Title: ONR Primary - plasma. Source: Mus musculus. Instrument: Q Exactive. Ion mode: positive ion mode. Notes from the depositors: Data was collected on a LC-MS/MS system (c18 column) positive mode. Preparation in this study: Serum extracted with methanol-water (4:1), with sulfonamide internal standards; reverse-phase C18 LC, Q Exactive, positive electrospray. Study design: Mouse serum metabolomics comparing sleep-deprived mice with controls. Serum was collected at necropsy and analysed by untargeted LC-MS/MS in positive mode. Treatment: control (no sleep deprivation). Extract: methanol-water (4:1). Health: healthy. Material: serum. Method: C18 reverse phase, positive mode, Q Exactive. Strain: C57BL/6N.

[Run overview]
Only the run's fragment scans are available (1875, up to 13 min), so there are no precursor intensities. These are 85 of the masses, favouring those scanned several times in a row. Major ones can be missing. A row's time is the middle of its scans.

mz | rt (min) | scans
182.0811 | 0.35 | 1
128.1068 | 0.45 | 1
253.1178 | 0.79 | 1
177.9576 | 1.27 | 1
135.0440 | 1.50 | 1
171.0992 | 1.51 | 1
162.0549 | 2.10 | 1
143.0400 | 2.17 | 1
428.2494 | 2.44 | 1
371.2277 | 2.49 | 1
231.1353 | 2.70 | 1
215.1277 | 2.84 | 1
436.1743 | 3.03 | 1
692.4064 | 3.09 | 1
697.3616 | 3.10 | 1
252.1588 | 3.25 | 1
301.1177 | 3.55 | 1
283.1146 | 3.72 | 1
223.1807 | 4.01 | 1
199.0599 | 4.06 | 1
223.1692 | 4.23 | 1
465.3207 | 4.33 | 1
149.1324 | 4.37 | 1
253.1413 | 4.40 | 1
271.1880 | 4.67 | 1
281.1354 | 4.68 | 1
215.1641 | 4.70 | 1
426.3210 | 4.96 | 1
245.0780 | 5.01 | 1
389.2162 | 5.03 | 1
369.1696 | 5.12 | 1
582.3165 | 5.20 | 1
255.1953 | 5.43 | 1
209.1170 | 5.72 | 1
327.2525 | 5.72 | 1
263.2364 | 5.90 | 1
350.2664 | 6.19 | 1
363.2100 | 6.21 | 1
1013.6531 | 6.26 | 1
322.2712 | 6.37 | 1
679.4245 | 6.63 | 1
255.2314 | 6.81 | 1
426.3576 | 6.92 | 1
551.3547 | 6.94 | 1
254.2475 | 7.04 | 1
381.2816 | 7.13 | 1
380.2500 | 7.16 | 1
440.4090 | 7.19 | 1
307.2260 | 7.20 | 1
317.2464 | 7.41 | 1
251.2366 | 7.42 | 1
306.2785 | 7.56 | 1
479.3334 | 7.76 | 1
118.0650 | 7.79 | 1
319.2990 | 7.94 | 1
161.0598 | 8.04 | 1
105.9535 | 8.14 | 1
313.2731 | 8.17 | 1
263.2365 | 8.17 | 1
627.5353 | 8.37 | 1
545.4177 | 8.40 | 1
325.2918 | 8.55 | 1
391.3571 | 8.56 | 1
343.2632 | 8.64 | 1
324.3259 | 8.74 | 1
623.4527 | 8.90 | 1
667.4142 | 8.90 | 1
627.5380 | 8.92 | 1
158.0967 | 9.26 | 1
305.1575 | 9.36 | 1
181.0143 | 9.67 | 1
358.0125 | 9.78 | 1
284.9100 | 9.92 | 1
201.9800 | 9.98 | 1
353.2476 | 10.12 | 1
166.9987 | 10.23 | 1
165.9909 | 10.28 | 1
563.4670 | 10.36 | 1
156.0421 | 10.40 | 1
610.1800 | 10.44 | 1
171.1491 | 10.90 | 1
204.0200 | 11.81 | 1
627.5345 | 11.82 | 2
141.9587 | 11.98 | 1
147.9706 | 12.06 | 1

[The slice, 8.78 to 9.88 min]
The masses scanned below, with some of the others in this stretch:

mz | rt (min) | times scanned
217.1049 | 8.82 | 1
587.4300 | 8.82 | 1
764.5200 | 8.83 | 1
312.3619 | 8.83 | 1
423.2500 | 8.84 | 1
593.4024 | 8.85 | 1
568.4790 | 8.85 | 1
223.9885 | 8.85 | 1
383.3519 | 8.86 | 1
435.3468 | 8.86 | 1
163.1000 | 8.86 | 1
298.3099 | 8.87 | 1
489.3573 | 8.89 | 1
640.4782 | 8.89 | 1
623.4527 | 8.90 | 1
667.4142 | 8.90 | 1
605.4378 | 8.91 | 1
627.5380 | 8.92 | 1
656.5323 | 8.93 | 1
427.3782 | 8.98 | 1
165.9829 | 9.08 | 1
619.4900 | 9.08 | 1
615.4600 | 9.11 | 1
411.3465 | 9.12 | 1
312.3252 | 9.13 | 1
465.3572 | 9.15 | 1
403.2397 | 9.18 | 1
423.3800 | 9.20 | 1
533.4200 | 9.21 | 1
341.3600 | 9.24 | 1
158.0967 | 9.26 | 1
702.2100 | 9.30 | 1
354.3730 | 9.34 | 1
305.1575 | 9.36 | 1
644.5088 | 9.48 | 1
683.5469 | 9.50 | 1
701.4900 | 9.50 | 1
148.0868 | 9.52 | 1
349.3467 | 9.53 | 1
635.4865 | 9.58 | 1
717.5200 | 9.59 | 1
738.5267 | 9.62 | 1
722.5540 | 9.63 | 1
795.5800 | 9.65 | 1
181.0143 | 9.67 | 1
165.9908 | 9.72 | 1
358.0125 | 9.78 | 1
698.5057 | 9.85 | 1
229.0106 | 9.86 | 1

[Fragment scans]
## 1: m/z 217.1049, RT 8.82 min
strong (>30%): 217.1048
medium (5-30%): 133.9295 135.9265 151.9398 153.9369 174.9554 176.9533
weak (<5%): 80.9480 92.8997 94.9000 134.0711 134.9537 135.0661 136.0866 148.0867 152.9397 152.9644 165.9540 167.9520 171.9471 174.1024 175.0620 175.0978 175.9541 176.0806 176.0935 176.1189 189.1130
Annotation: Fragments with one fitting formula: 135.0661 C6H7N4+, 134.0711 C7H8N3+. Formula: undetermined. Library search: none.

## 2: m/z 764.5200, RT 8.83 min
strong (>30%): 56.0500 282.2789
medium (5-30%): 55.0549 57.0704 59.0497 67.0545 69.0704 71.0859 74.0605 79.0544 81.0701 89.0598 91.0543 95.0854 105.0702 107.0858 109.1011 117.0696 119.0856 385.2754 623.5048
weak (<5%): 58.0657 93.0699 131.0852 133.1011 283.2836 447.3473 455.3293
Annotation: Likely formula C43H74NO8P ([M+H]+, ion C43H75NO8P+). Confidence 0.76.
Peak assignments:
623.5048 = C41H67O4+ (loss of C2H8NO4P)
447.3473 = C28H47O4+
282.2789 = C18H36NO+
133.1011 = C10H13+
131.0852 = C10H11+
119.0856 = C9H11+
117.0696 = C9H9+
109.1011 = C8H13+
107.0858 = C8H11+
105.0702 = C8H9+
95.0854 = C7H11+
91.0543 = C7H7+
81.0701 = C6H9+
79.0544 = C6H7+
74.0605 = C3H8NO+
71.0859 = C5H11+
69.0704 = C5H9+
67.0545 = C5H7+
59.0497 = C3H7O+
57.0704 = C4H9+
56.0500 = C3H6N+
55.0549 = C4H7+

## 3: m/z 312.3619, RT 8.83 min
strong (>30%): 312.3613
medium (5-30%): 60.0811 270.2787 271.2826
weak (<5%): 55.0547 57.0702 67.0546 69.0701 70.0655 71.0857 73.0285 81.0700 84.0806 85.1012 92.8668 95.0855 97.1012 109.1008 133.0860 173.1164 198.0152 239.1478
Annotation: Ion formula probably C21H46N+.

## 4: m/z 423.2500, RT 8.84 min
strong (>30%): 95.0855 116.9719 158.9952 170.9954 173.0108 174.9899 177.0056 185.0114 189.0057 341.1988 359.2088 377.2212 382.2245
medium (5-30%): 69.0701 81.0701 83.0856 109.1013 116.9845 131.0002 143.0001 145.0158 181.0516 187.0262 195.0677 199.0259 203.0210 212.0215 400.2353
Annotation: Fragments with one fitting formula: 109.1013 C8H13+, 95.0855 C7H11+, 83.0856 C6H11+, 81.0701 C6H9+, 69.0701 C5H9+. Formula: undetermined. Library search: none.

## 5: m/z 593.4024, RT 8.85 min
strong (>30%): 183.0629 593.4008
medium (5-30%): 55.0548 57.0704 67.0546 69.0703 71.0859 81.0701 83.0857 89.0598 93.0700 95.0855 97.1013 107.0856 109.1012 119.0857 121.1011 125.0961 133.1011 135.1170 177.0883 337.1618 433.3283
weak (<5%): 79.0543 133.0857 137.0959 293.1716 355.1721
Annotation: Likely formula C32H58O8 ([M+Na]+, ion C32H58NaO8+). Confidence 0.88.
Peak assignments:
593.4008 = precursor
433.3283 = C25H46NaO4+ (loss of C7H12O4)
355.1721 = C16H28NaO7+
337.1618 = C16H26NaO6+
293.1716 = C15H26NaO4+
183.0629 = C7H12NaO4+
177.0883 = C9H14NaO2+
137.0959 = C9H13O+
135.1170 = C10H15+
133.1011 = C10H13+
125.0961 = C8H13O+
121.1011 = C9H13+
119.0857 = C9H11+
109.1012 = C8H13+
107.0856 = C8H11+
97.1013 = C7H13+
95.0855 = C7H11+
93.0700 = C7H9+
83.0857 = C6H11+
81.0701 = C6H9+
79.0543 = C6H7+
71.0859 = C5H11+
69.0703 = C5H9+
67.0546 = C5H7+
57.0704 = C4H9+
55.0548 = C4H7+

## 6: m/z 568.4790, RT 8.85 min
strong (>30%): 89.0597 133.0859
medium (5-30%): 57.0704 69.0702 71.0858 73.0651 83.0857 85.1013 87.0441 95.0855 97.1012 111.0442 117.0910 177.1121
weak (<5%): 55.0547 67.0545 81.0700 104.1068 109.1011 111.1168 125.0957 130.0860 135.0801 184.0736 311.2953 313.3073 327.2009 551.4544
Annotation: Tentatively CCCCCCCCCCCCCCCCOCCOCCOCCOCCOCCOCCOCCO or a related isomer (C30H62O8, [M+NH4]+). Confidence 0.65.
Peak assignments:
117.0910 = C6H13O2+
111.1168 = C8H15+
111.0442 = C6H7O2+
97.1012 = C7H13+
95.0855 = C7H11+
87.0441 = C4H7O2+
85.1013 = C6H13+
83.0857 = C6H11+
81.0700 = C6H9+
73.0651 = C4H9O+
71.0858 = C5H11+
69.0702 = C5H9+
57.0704 = C4H9+

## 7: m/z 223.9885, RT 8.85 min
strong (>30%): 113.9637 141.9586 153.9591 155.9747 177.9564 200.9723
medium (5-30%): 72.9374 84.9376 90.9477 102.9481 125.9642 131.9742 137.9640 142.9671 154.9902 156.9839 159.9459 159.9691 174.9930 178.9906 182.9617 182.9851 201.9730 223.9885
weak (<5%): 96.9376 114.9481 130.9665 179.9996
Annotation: Reads as inorganic or metal-containing ion. Confidence 0.80.

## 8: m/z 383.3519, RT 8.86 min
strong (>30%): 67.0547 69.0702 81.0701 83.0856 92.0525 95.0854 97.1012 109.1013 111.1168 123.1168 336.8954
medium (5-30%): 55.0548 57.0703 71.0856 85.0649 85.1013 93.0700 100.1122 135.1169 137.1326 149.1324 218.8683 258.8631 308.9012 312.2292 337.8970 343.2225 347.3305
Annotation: Likely formula C24H46O3 ([M+H]+, ion C24H47O3+). Confidence 0.78.
Peak assignments:
347.3305 = C24H43O+ (loss of 2 H2O)
149.1324 = C11H17+
137.1326 = C10H17+
135.1169 = C10H15+
123.1168 = C9H15+
111.1168 = C8H15+
109.1013 = C8H13+
97.1012 = C7H13+
95.0854 = C7H11+
93.0700 = C7H9+
85.1013 = C6H13+
85.0649 = C5H9O+
83.0856 = C6H11+
81.0701 = C6H9+
71.0856 = C5H11+
69.0702 = C5H9+
67.0547 = C5H7+
57.0703 = C4H9+
55.0548 = C4H7+

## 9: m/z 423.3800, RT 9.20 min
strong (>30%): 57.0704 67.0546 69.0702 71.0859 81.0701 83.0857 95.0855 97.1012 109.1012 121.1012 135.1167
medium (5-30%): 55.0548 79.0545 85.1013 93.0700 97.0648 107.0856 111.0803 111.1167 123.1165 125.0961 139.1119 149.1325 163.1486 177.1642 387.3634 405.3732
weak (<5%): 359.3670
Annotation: Fragments with one fitting formula: 163.1486 C12H19+, 149.1325 C11H17+, 139.1119 C9H15O+, 135.1167 C10H15+, 125.0961 C8H13O+, 123.1165 C9H15+, 121.1012 C9H13+, 111.1167 C8H15+, 111.0803 C7H11O+, 109.1012 C8H13+, 107.0856 C8H11+, 97.1012 C7H13+, 97.0648 C6H9O+, 95.0855 C7H11+, 93.0700 C7H9+, 85.1013 C6H13+, 83.0857 C6H11+, 81.0701 C6H9+, 79.0545 C6H7+, 71.0859 C5H11+, 69.0702 C5H9+, 67.0546 C5H7+, 57.0704 C4H9+, 55.0548 C4H7+. Formula: undetermined. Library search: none.

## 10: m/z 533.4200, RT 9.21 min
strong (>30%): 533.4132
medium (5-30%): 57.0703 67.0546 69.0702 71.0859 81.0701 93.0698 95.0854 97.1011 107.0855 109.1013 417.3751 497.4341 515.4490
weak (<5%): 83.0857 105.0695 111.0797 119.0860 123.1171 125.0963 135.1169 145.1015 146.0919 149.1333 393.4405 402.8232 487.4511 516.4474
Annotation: Fragments with one fitting formula: 146.0919 C5H12N3O2+, 145.1015 C11H13+, 135.1169 C10H15+, 125.0963 C8H13O+, 123.1171 C9H15+, 119.0860 C9H11+, 109.1013 C8H13+, 107.0855 C8H11+, 105.0695 C8H9+, 97.1011 C7H13+, 95.0854 C7H11+, 93.0698 C7H9+, 83.0857 C6H11+, 81.0701 C6H9+, 71.0859 C5H11+, 69.0702 C5H9+, 67.0546 C5H7+, 57.0703 C4H9+. Formula: undetermined. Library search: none.

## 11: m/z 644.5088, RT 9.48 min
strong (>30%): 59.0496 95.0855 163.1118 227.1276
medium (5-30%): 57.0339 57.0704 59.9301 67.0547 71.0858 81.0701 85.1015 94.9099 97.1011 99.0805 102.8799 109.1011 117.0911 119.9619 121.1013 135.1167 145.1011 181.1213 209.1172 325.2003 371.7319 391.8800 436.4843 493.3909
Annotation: Tentative formulas, best first: C36H70NO8+, score 0.77. If C36H70NO8+: assigned ions: 325.2003 C18H29O5+, 227.1276 C12H19O4+, 209.1172 C12H17O3+, 181.1213 C11H17O2+, 163.1118 C11H15O+, 145.1011 C11H13+, 135.1167 C10H15+, 121.1013 C9H13+, 117.0911 C6H13O2+, 109.1011 C8H13+, 99.0805 C6H11O+, 97.1011 C7H13+, 95.0855 C7H11+, 85.1015 C6H13+, 81.0701 C6H9+, 71.0858 C5H11+, 67.0547 C5H7+, 59.0496 C3H7O+, 57.0704 C4H9+, 57.0339 C3H5O+. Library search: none.

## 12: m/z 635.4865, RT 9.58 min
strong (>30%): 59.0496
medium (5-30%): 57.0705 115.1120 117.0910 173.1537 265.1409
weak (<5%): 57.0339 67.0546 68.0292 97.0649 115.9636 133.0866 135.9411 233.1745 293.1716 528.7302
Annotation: Fragments with one fitting formula: 173.1537 C10H21O2+, 117.0910 C6H13O2+, 115.1120 C7H15O+, 59.0496 C3H7O+. Tentative formulas, best first: C36H68NaO7+, score 0.12. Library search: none.

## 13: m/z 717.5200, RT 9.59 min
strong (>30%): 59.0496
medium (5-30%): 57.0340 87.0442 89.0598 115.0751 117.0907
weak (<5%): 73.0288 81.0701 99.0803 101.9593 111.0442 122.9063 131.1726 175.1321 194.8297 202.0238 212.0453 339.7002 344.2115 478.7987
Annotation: Fragments with one fitting formula: 117.0907 C6H13O2+, 115.0751 C6H11O2+, 89.0598 C4H9O2+, 87.0442 C4H7O2+, 59.0496 C3H7O+, 57.0340 C3H5O+. Formula: undetermined. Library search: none.

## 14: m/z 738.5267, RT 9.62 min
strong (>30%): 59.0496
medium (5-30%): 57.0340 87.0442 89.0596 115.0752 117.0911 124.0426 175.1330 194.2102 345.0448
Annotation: Fragments with one fitting formula: 117.0911 C6H13O2+, 115.0752 C6H11O2+, 89.0596 C4H9O2+, 87.0442 C4H7O2+, 59.0496 C3H7O+, 57.0340 C3H5O+. Formula: undetermined. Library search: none.

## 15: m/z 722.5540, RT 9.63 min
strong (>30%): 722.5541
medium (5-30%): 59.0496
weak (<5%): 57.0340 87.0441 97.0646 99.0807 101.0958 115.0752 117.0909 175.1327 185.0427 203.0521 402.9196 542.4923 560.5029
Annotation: Probably HexCer 34:1;O2, C40H77NO8, as [M+Na]+. Another ion of the same compound would help confirm this. Confidence 0.79.
Peak assignments:
722.5541 = precursor
542.4923 = C34H65NNaO2+ (loss of C6H12O6)
203.0521 = C6H12NaO6+
185.0427 = C6H10NaO5+
175.1327 = C9H19O3+
117.0909 = C6H13O2+
115.0752 = C6H11O2+
101.0958 = C6H13O+
99.0807 = C6H11O+
97.0646 = C6H9O+
87.0441 = C4H7O2+
59.0496 = C3H7O+
57.0340 = C3H5O+

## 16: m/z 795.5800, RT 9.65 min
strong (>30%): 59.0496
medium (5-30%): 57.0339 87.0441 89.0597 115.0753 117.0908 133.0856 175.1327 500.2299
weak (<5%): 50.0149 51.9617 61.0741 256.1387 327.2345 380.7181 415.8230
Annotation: Fragments with one fitting formula: 133.0856 C6H13O3+, 117.0908 C6H13O2+, 115.0753 C6H11O2+, 89.0597 C4H9O2+, 87.0441 C4H7O2+, 59.0496 C3H7O+, 57.0339 C3H5O+. Formula: undetermined. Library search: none.

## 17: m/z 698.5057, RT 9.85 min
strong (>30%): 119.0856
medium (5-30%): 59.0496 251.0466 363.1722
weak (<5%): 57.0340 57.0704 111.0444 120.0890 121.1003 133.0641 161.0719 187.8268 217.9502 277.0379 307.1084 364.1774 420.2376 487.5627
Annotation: Fragments with one fitting formula: 119.0856 C9H11+, 59.0496 C3H7O+. Formula: undetermined. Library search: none.

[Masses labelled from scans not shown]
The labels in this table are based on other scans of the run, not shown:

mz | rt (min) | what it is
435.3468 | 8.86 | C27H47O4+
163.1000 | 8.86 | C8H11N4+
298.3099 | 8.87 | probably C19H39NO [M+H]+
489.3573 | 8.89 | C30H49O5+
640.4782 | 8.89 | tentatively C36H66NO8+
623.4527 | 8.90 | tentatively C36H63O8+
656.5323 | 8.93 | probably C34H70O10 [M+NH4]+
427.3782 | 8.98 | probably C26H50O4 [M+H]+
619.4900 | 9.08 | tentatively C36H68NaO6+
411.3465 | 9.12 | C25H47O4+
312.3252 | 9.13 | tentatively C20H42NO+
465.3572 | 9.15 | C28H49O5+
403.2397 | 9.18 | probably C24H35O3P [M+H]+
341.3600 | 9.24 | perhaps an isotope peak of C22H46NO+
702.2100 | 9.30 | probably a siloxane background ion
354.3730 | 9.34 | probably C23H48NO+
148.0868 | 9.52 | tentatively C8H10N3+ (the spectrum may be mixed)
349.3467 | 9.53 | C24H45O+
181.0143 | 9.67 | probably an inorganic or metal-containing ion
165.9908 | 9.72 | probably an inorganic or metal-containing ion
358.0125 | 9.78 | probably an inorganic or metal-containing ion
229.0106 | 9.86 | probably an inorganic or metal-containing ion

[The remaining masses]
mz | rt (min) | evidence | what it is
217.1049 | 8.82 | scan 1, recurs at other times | unknown (perhaps background, or a peak's tail)
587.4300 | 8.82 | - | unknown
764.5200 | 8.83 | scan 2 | probably C43H74NO8P [M+H]+
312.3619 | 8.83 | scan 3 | tentatively C21H46N+
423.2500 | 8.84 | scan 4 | unknown
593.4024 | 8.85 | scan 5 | probably C32H58O8 [M+Na]+
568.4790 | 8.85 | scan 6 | tentatively CCCCCCCCCCCCCCCCOCCOCCOCCOCCOCCOCCOCCO or an isomer, C30H62O8 [M+NH4]+, usually a lab contaminant
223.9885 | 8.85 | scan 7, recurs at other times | probably an inorganic or metal-containing ion (perhaps background, or a peak's tail)
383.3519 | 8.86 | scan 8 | probably C24H46O3 [M+H]+
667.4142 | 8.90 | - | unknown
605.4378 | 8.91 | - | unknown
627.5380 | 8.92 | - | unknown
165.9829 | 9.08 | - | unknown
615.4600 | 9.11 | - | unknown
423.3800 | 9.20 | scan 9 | unknown
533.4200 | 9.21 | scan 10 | unknown
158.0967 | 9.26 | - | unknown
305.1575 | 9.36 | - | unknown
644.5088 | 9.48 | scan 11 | unknown
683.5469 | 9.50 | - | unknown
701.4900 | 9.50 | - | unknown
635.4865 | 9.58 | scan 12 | unknown
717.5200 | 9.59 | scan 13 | unknown
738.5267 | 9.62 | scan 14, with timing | probably [M+K]+ of the molecule that gives 722.5540 (likely HexCer 34:1;O2)
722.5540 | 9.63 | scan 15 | likely HexCer 34:1;O2, C40H77NO8 [M+Na]+
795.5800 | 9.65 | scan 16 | unknown
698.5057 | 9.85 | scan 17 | unknown

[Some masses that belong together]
- At 9.63 min, 2 masses probably come from one molecule, likely HexCer 34:1;O2 (C40H77NO8): 722.5540 [M+Na]+ and 738.5267 [M+K]+.